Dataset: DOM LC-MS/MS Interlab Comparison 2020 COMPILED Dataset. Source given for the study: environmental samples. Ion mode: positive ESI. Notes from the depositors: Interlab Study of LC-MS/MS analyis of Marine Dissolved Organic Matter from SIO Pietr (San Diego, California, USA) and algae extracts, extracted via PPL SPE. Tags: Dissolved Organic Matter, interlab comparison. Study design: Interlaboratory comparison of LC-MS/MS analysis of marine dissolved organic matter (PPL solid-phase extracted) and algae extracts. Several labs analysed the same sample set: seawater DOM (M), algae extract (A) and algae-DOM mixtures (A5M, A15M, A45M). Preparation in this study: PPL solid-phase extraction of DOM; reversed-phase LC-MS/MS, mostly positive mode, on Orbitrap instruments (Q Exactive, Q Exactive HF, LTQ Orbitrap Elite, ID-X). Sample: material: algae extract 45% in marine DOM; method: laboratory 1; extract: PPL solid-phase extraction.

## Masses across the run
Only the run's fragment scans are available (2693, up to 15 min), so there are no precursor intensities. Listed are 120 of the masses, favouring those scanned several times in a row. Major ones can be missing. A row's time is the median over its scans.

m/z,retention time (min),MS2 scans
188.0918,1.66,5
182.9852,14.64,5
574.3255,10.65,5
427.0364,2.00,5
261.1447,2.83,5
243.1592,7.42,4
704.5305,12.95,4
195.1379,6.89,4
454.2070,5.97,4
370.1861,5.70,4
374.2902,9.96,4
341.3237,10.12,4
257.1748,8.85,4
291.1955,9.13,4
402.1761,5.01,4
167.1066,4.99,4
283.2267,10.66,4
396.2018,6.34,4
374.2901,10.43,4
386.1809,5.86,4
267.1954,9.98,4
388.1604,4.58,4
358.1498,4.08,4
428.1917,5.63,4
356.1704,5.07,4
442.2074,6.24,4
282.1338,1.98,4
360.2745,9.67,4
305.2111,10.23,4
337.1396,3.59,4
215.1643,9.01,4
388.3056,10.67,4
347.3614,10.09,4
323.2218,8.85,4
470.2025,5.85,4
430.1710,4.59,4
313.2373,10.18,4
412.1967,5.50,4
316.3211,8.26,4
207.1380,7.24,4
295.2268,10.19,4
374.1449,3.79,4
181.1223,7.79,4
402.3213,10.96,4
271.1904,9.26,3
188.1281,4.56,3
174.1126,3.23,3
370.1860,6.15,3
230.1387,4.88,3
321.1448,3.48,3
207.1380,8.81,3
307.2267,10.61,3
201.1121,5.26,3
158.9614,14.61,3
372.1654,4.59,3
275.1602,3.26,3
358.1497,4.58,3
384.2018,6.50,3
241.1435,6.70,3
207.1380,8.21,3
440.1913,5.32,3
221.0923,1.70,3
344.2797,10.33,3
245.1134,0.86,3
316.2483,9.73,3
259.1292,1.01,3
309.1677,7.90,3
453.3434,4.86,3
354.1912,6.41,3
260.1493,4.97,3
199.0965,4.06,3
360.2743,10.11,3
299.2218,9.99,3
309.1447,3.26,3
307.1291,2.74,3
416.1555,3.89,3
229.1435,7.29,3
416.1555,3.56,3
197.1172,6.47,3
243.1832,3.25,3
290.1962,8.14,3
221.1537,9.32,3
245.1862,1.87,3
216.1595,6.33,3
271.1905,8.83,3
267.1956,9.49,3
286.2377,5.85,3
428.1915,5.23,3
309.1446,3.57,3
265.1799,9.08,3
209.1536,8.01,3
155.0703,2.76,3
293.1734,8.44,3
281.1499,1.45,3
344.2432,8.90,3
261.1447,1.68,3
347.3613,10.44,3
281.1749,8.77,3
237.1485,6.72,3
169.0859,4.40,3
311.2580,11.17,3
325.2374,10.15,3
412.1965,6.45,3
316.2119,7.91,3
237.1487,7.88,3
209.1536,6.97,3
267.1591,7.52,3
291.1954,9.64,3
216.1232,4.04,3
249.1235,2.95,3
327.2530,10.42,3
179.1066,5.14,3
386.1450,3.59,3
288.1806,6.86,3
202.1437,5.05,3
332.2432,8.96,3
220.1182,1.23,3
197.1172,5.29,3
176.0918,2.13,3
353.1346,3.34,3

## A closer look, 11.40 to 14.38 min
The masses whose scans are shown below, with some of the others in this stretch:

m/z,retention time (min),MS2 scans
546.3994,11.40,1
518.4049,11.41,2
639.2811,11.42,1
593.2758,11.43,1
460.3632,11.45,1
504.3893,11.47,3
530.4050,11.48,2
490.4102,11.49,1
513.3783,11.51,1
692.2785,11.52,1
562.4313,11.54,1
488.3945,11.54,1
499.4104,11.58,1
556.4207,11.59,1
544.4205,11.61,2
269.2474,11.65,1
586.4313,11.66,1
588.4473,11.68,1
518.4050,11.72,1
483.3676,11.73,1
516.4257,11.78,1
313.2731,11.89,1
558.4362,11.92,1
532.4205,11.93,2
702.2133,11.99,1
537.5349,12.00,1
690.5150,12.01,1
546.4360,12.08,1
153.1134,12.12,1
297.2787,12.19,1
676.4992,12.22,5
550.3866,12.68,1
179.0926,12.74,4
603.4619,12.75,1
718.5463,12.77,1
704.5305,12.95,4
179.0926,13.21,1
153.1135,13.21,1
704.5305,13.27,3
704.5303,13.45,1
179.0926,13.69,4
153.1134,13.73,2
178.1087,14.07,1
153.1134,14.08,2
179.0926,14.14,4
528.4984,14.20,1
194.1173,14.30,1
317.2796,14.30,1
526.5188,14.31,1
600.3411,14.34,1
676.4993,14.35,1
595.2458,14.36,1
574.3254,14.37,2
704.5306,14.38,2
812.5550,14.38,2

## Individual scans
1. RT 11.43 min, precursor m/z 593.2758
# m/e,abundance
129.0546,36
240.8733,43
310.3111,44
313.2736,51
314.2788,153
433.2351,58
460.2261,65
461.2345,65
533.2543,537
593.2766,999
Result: Mass differences fit C2H4O2 to 533.2543, C5H8O4 to 461.2345. By mass alone: 129.0546 C6H9O3+. No formula scored well. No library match.

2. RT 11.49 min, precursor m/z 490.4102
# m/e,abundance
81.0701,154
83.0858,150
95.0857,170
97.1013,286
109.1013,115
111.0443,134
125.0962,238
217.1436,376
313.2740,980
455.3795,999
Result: The ion is C27H56NO6+. Confidence 0.98.
Fragment ions:
  81.0701: C6H9+
  83.0858: C6H11+
  95.0857: C7H11+
  97.1013: C7H13+
  109.1013: C8H13+
  111.0443: C6H7O2+
  125.0962: C8H13O+
  217.1436: C11H21O4+
  313.2740: C19H37O3+

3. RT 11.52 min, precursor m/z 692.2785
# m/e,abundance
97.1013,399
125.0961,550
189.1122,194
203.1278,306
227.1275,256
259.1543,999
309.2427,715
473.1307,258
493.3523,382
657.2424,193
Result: Mass differences fit H2O + NH3 to 657.2424. By mass alone: 125.0961 C8H13O+, 97.1013 C7H13+. Formula candidates: C34H43N3NaO11+, score 0.37. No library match.

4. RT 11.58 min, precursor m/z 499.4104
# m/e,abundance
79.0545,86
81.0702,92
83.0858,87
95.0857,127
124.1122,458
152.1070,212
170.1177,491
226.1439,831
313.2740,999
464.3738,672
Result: Ion formula probably C28H55N2O5+. Confidence 0.51.
Fragment ions:
  79.0545: C6H7+
  81.0702: C6H9+
  83.0858: C6H11+
  95.0857: C7H11+
  124.1122: C8H14N+
  152.1070: C9H14NO+
  170.1177: C9H16NO2+
  226.1439: C12H20NO3+
  313.2740: C19H37O3+
  464.3738: C28H50NO4+ (loss of H2O + NH3)

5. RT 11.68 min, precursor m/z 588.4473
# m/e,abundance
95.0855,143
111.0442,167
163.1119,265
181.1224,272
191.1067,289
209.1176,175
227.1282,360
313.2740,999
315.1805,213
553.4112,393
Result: [M+NH4]+ of C32H58O8; a weak lead is CCCCCCCCCCCC(=O)OCC(COC(=O)CCCCCCCCCCC)OC(=O)CCC(=O)OC or something close to it. Confidence 0.52.
Fragment ions:
  95.0855: C7H11+
  111.0442: C6H7O2+
  163.1119: C11H15O+
  181.1224: C11H17O2+
  191.1067: C12H15O2+
  209.1176: C12H17O3+
  227.1282: C12H19O4+
  313.2740: C19H37O3+
  315.1805: C16H27O6+
  553.4112: C32H57O7+ (loss of H2O + NH3)

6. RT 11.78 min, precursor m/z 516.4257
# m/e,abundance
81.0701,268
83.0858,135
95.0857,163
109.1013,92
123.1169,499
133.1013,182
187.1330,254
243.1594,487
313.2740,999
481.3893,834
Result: Ion formula probably C29H58NO6+.
Fragment ions:
  81.0701: C6H9+
  83.0858: C6H11+
  95.0857: C7H11+
  109.1013: C8H13+
  123.1169: C9H15+
  133.1013: C10H13+
  187.1330: C10H19O3+
  243.1594: C13H23O4+
  313.2740: C19H37O3+
  481.3893: C29H53O5+ (loss of H2O + NH3)

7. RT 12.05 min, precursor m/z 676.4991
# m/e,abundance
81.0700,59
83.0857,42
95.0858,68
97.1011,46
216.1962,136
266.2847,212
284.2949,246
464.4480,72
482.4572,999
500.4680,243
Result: Ion C36H70NO10+, likely [M+H]+ of C36H69NO10; structure open. Confidence 0.96.
Chance of each structure for C36H69NO10 [M+H]+:
  CCCCCCCCCCCCCCCC(O)C(COC1OC(C(=O)O)C(O)C(O)C1O)NC(=O)C(O)CCCCCCCCCC (in silico), p=19%
  other, p=81%
Fragment ions:
  81.0700: C6H9+
  83.0857: C6H11+
  95.0858: C7H11+
  97.1011: C7H13+
  216.1962: C12H26NO2+
  266.2847: C18H36N+
  284.2949: C18H38NO+
  464.4480: C30H58NO2+
  482.4572: C30H60NO3+
  500.4680: C30H62NO4+

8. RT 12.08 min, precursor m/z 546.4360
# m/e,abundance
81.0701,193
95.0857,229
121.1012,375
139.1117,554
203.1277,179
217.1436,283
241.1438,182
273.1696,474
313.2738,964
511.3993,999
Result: Ion formula probably C30H60NO7+.
Fragment ions:
  81.0701: C6H9+
  95.0857: C7H11+
  139.1117: C9H15O+
  203.1277: C10H19O4+
  217.1436: C11H21O4+
  241.1438: C13H21O4+
  273.1696: C14H25O5+
  313.2738: C19H37O3+
  511.3993: C30H55O6+ (loss of H2O + NH3)

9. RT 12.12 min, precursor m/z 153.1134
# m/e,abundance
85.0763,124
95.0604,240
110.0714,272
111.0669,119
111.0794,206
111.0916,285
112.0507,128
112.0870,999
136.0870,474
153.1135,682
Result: The ion is C7H13N4+. Confidence 1.00.
Fragment ions:
  85.0763: C4H9N2+ (loss of C3H4N2)
  95.0604: C5H7N2+ (loss of C2H6N2)
  110.0714: C5H8N3+ (loss of C2H5N)
  111.0669: C4H7N4+ (loss of C3H6)
  111.0916: C6H11N2+ (loss of CH2N2)
  112.0870: C5H10N3+ (loss of C2H3N)
  136.0870: C7H10N3+ (loss of NH3)
  153.1135: C7H13N4+ precursor

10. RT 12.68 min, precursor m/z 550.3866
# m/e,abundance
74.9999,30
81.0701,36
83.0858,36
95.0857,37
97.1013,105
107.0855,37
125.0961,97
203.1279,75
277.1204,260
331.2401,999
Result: Formula candidates: C28H57NO7P+, score 0.82. If right, neutral C28H56NO7P, [M+H]+. Under C28H57NO7P+: fragment formulas: 331.2401 C18H36O3P+, 277.1204 C12H22O5P+, 203.1279 C10H19O4+, 125.0961 C8H13O+, 97.1013 C7H13+. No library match.

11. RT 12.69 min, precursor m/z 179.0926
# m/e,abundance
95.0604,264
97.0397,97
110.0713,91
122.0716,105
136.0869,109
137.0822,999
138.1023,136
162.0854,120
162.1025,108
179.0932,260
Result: Ion C8H11N4O+, likely [M+H]+ of C8H10N4O; structure open. Confidence 0.82.
Fragment ions:
  95.0604: C5H7N2+ (loss of C3H4N2O)
  97.0397: C4H5N2O+ (loss of C4H6N2)
  110.0713: C5H8N3+ (loss of C3H3NO)
  122.0716: C6H8N3+ (loss of C2H3NO)
  136.0869: C7H10N3+ (loss of HNCO)
  137.0822: C6H9N4+ (loss of C2H2O)
  179.0932: C8H11N4O+ precursor

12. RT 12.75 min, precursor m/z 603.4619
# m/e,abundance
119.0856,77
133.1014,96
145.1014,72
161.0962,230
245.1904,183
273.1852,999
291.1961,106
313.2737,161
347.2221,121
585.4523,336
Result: Ion formula probably C37H63O6+.
Fragment ions:
  119.0856: C9H11+
  133.1014: C10H13+
  145.1014: C11H13+
  161.0962: C11H13O+
  245.1904: C17H25O+
  273.1852: C18H25O2+
  291.1961: C18H27O3+
  313.2737: C19H37O3+
  347.2221: C21H31O4+
  585.4523: C37H61O5+ (loss of H2O)

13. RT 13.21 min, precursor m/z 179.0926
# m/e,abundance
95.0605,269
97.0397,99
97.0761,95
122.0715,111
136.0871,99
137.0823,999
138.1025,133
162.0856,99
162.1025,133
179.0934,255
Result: Ion C8H11N4O+, likely [M+H]+ of C8H10N4O; structure open. Confidence 0.82.
Fragment ions:
  95.0605: C5H7N2+ (loss of C3H4N2O)
  97.0397: C4H5N2O+ (loss of C4H6N2)
  97.0761: C5H9N2+ (loss of C3H2N2O)
  122.0715: C6H8N3+ (loss of C2H3NO)
  136.0871: C7H10N3+ (loss of HNCO)
  137.0823: C6H9N4+ (loss of C2H2O)
  179.0934: C8H11N4O+ precursor

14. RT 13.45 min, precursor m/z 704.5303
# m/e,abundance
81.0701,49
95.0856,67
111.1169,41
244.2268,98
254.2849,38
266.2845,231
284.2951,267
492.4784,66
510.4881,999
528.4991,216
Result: Ion C38H74NO10+, likely [M+H]+ of C38H73NO10; structure open. Confidence 0.97.
Chance of each structure for C38H73NO10 [M+H]+:
  Alpha-Galactouronosylceramide II, CCCCCCCCCCCCCCCC(O)C(COC1OC(C(=O)O)C(O)C(O)C1O)NC(=O)C(O)CCCCCCCCCCCC, p=61%
  other, p=39%
Fragment ions:
  81.0701: C6H9+
  95.0856: C7H11+
  111.1169: C8H15+
  244.2268: C14H30NO2+
  266.2845: C18H36N+
  284.2951: C18H38NO+
  492.4784: C32H62NO2+
  510.4881: C32H64NO3+
  528.4991: C32H66NO4+

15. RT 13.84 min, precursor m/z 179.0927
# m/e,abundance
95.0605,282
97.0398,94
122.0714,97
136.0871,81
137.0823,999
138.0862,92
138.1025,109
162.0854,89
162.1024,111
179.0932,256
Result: Ion C8H11N4O+, likely [M+H]+ of C8H10N4O; structure open. Confidence 0.82.
Fragment ions:
  95.0605: C5H7N2+ (loss of C3H4N2O)
  97.0398: C4H5N2O+ (loss of C4H6N2)
  122.0714: C6H8N3+ (loss of C2H3NO)
  136.0871: C7H10N3+ (loss of HNCO)
  137.0823: C6H9N4+ (loss of C2H2O)
  179.0932: C8H11N4O+ precursor

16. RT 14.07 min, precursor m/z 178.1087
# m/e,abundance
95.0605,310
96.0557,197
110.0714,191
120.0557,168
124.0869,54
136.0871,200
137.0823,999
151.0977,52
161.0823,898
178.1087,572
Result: The ion is C8H12N5+. Confidence 1.00.
Fragment ions:
  95.0605: C5H7N2+ (loss of C3H5N3)
  96.0557: C4H6N3+ (loss of C4H6N2)
  110.0714: C5H8N3+ (loss of C3H4N2)
  120.0557: C6H6N3+ (loss of C2H6N2)
  124.0869: C6H10N3+ (loss of C2H2N2)
  136.0871: C7H10N3+ (loss of CH2N2)
  137.0823: C6H9N4+ (loss of C2H3N)
  151.0977: C7H11N4+ (loss of HCN)
  161.0823: C8H9N4+ (loss of NH3)
  178.1087: C8H12N5+ precursor

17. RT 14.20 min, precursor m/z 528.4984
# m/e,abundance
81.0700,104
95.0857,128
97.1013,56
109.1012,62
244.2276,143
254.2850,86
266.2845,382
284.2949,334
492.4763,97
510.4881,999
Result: Ion C32H66NO4+, likely [M+H]+ of C32H65NO4; structure open. Confidence 1.00.
Fragment ions:
  81.0700: C6H9+
  95.0857: C7H11+
  97.1013: C7H13+
  109.1012: C8H13+
  244.2276: C14H30NO2+
  254.2850: C17H36N+
  266.2845: C18H36N+
  284.2949: C18H38NO+
  492.4763: C32H62NO2+ (loss of 2 H2O)
  510.4881: C32H64NO3+ (loss of H2O)

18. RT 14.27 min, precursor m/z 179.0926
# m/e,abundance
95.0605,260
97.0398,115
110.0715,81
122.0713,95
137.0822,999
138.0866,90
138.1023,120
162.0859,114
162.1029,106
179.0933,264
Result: Ion C8H11N4O+, likely [M+H]+ of C8H10N4O; structure open. Confidence 0.81.
Fragment ions:
  95.0605: C5H7N2+ (loss of C3H4N2O)
  97.0398: C4H5N2O+ (loss of C4H6N2)
  110.0715: C5H8N3+ (loss of C3H3NO)
  122.0713: C6H8N3+ (loss of C2H3NO)
  137.0822: C6H9N4+ (loss of C2H2O)
  179.0933: C8H11N4O+ precursor

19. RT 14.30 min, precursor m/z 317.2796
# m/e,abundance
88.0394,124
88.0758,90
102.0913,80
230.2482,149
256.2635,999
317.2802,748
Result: The ion is C17H37N2O3+. Confidence 0.97.
Chance of each structure for C17H36N2O3 [M+H]+:
  CCCCCCCCCCCCN(CCO)CCOC(N)=O (in silico), p=11%
  other, p=89%
Fragment ions:
  88.0394: C3H6NO2+
  88.0758: C4H10NO+
  102.0913: C5H12NO+
  230.2482: C14H32NO+ (loss of C3H5NO2)
  256.2635: C16H34NO+ (loss of CH3NO2)
  317.2802: C17H37N2O3+ precursor

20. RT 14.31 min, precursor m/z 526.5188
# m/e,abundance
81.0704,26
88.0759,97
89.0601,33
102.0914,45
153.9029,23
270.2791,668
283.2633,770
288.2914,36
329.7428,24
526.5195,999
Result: Ion formula probably C33H68NO3+. Confidence 0.77.
Fragment ions:
  88.0759: C4H10NO+
  102.0914: C5H12NO+
  270.2791: C17H36NO+
  283.2633: C18H35O2+
  526.5195: C33H68NO3+ precursor

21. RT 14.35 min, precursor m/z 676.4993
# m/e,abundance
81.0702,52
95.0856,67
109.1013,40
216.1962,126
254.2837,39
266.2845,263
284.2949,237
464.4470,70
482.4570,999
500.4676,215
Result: Ion C36H70NO10+, likely [M+H]+ of C36H69NO10; structure open. Confidence 0.96.
Chance of each structure for C36H69NO10 [M+H]+:
  CCCCCCCCCCCCCCCC(O)C(COC1OC(C(=O)O)C(O)C(O)C1O)NC(=O)C(O)CCCCCCCCCC (in silico), p=19%
  other, p=81%
Fragment ions:
  81.0702: C6H9+
  95.0856: C7H11+
  216.1962: C12H26NO2+
  266.2845: C18H36N+
  284.2949: C18H38NO+
  464.4470: C30H58NO2+
  482.4570: C30H60NO3+
  500.4676: C30H62NO4+

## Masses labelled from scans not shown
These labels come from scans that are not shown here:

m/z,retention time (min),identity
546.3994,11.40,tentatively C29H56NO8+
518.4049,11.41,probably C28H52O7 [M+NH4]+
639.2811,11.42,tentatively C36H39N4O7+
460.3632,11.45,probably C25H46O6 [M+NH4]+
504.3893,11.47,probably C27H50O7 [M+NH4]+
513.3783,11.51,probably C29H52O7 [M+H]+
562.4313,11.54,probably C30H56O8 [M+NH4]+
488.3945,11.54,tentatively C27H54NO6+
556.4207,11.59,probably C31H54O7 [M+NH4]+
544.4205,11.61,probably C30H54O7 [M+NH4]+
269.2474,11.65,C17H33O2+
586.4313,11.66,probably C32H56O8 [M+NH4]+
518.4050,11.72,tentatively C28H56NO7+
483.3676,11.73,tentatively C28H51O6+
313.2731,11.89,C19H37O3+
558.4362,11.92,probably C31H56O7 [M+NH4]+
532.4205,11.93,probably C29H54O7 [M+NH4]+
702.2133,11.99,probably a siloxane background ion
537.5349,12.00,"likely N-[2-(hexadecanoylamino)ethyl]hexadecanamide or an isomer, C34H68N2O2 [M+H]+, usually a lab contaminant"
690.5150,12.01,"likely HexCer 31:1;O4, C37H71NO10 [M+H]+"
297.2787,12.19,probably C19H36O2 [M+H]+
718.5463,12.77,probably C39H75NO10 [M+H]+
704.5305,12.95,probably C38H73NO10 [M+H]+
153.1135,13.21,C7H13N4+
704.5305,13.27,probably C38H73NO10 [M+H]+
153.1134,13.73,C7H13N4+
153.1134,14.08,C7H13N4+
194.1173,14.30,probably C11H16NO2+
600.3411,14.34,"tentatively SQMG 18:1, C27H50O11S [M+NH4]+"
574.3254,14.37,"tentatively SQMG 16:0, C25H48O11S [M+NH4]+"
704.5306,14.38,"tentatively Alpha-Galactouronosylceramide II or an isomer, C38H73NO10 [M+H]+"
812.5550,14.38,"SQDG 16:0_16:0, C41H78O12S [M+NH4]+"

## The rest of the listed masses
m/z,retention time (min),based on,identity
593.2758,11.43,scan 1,unassigned
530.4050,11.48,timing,probably [M+NH4]+ of the molecule that gives 513.3783 (C29H52O7)
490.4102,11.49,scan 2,C27H56NO6+
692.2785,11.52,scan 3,unassigned
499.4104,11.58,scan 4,tentatively C28H55N2O5+
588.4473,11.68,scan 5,"tentatively CCCCCCCCCCCC(=O)OCC(COC(=O)CCCCCCCCCCC)OC(=O)CCC(=O)OC or an isomer, C32H58O8 [M+NH4]+"
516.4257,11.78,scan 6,tentatively C29H58NO6+
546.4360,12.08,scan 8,tentatively C30H60NO7+
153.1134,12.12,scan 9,C7H13N4+
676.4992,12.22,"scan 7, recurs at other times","probably C36H69NO10 [M+H]+ (perhaps background, or a peak's tail)"
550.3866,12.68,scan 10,unassigned
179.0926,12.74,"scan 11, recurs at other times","probably C8H10N4O [M+H]+ (perhaps background, or a peak's tail)"
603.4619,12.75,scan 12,tentatively C37H63O6+
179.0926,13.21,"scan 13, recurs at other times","probably C8H10N4O [M+H]+ (perhaps background, or a peak's tail)"
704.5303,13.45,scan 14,probably C38H73NO10 [M+H]+
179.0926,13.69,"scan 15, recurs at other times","probably C8H10N4O [M+H]+ (perhaps background, or a peak's tail)"
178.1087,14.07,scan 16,C8H12N5+
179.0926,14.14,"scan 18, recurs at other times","probably C8H10N4O [M+H]+ (perhaps background, or a peak's tail)"
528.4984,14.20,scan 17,probably C32H65NO4 [M+H]+
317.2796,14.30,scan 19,C17H37N2O3+
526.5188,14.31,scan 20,tentatively C33H68NO3+
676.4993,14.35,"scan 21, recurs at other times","probably C36H69NO10 [M+H]+ (perhaps background, or a peak's tail)"
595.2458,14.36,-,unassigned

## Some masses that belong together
- At 11.51 min, 2 masses probably come from one molecule, C29H52O7: 513.3783 [M+H]+ and 530.4050 [M+NH4]+.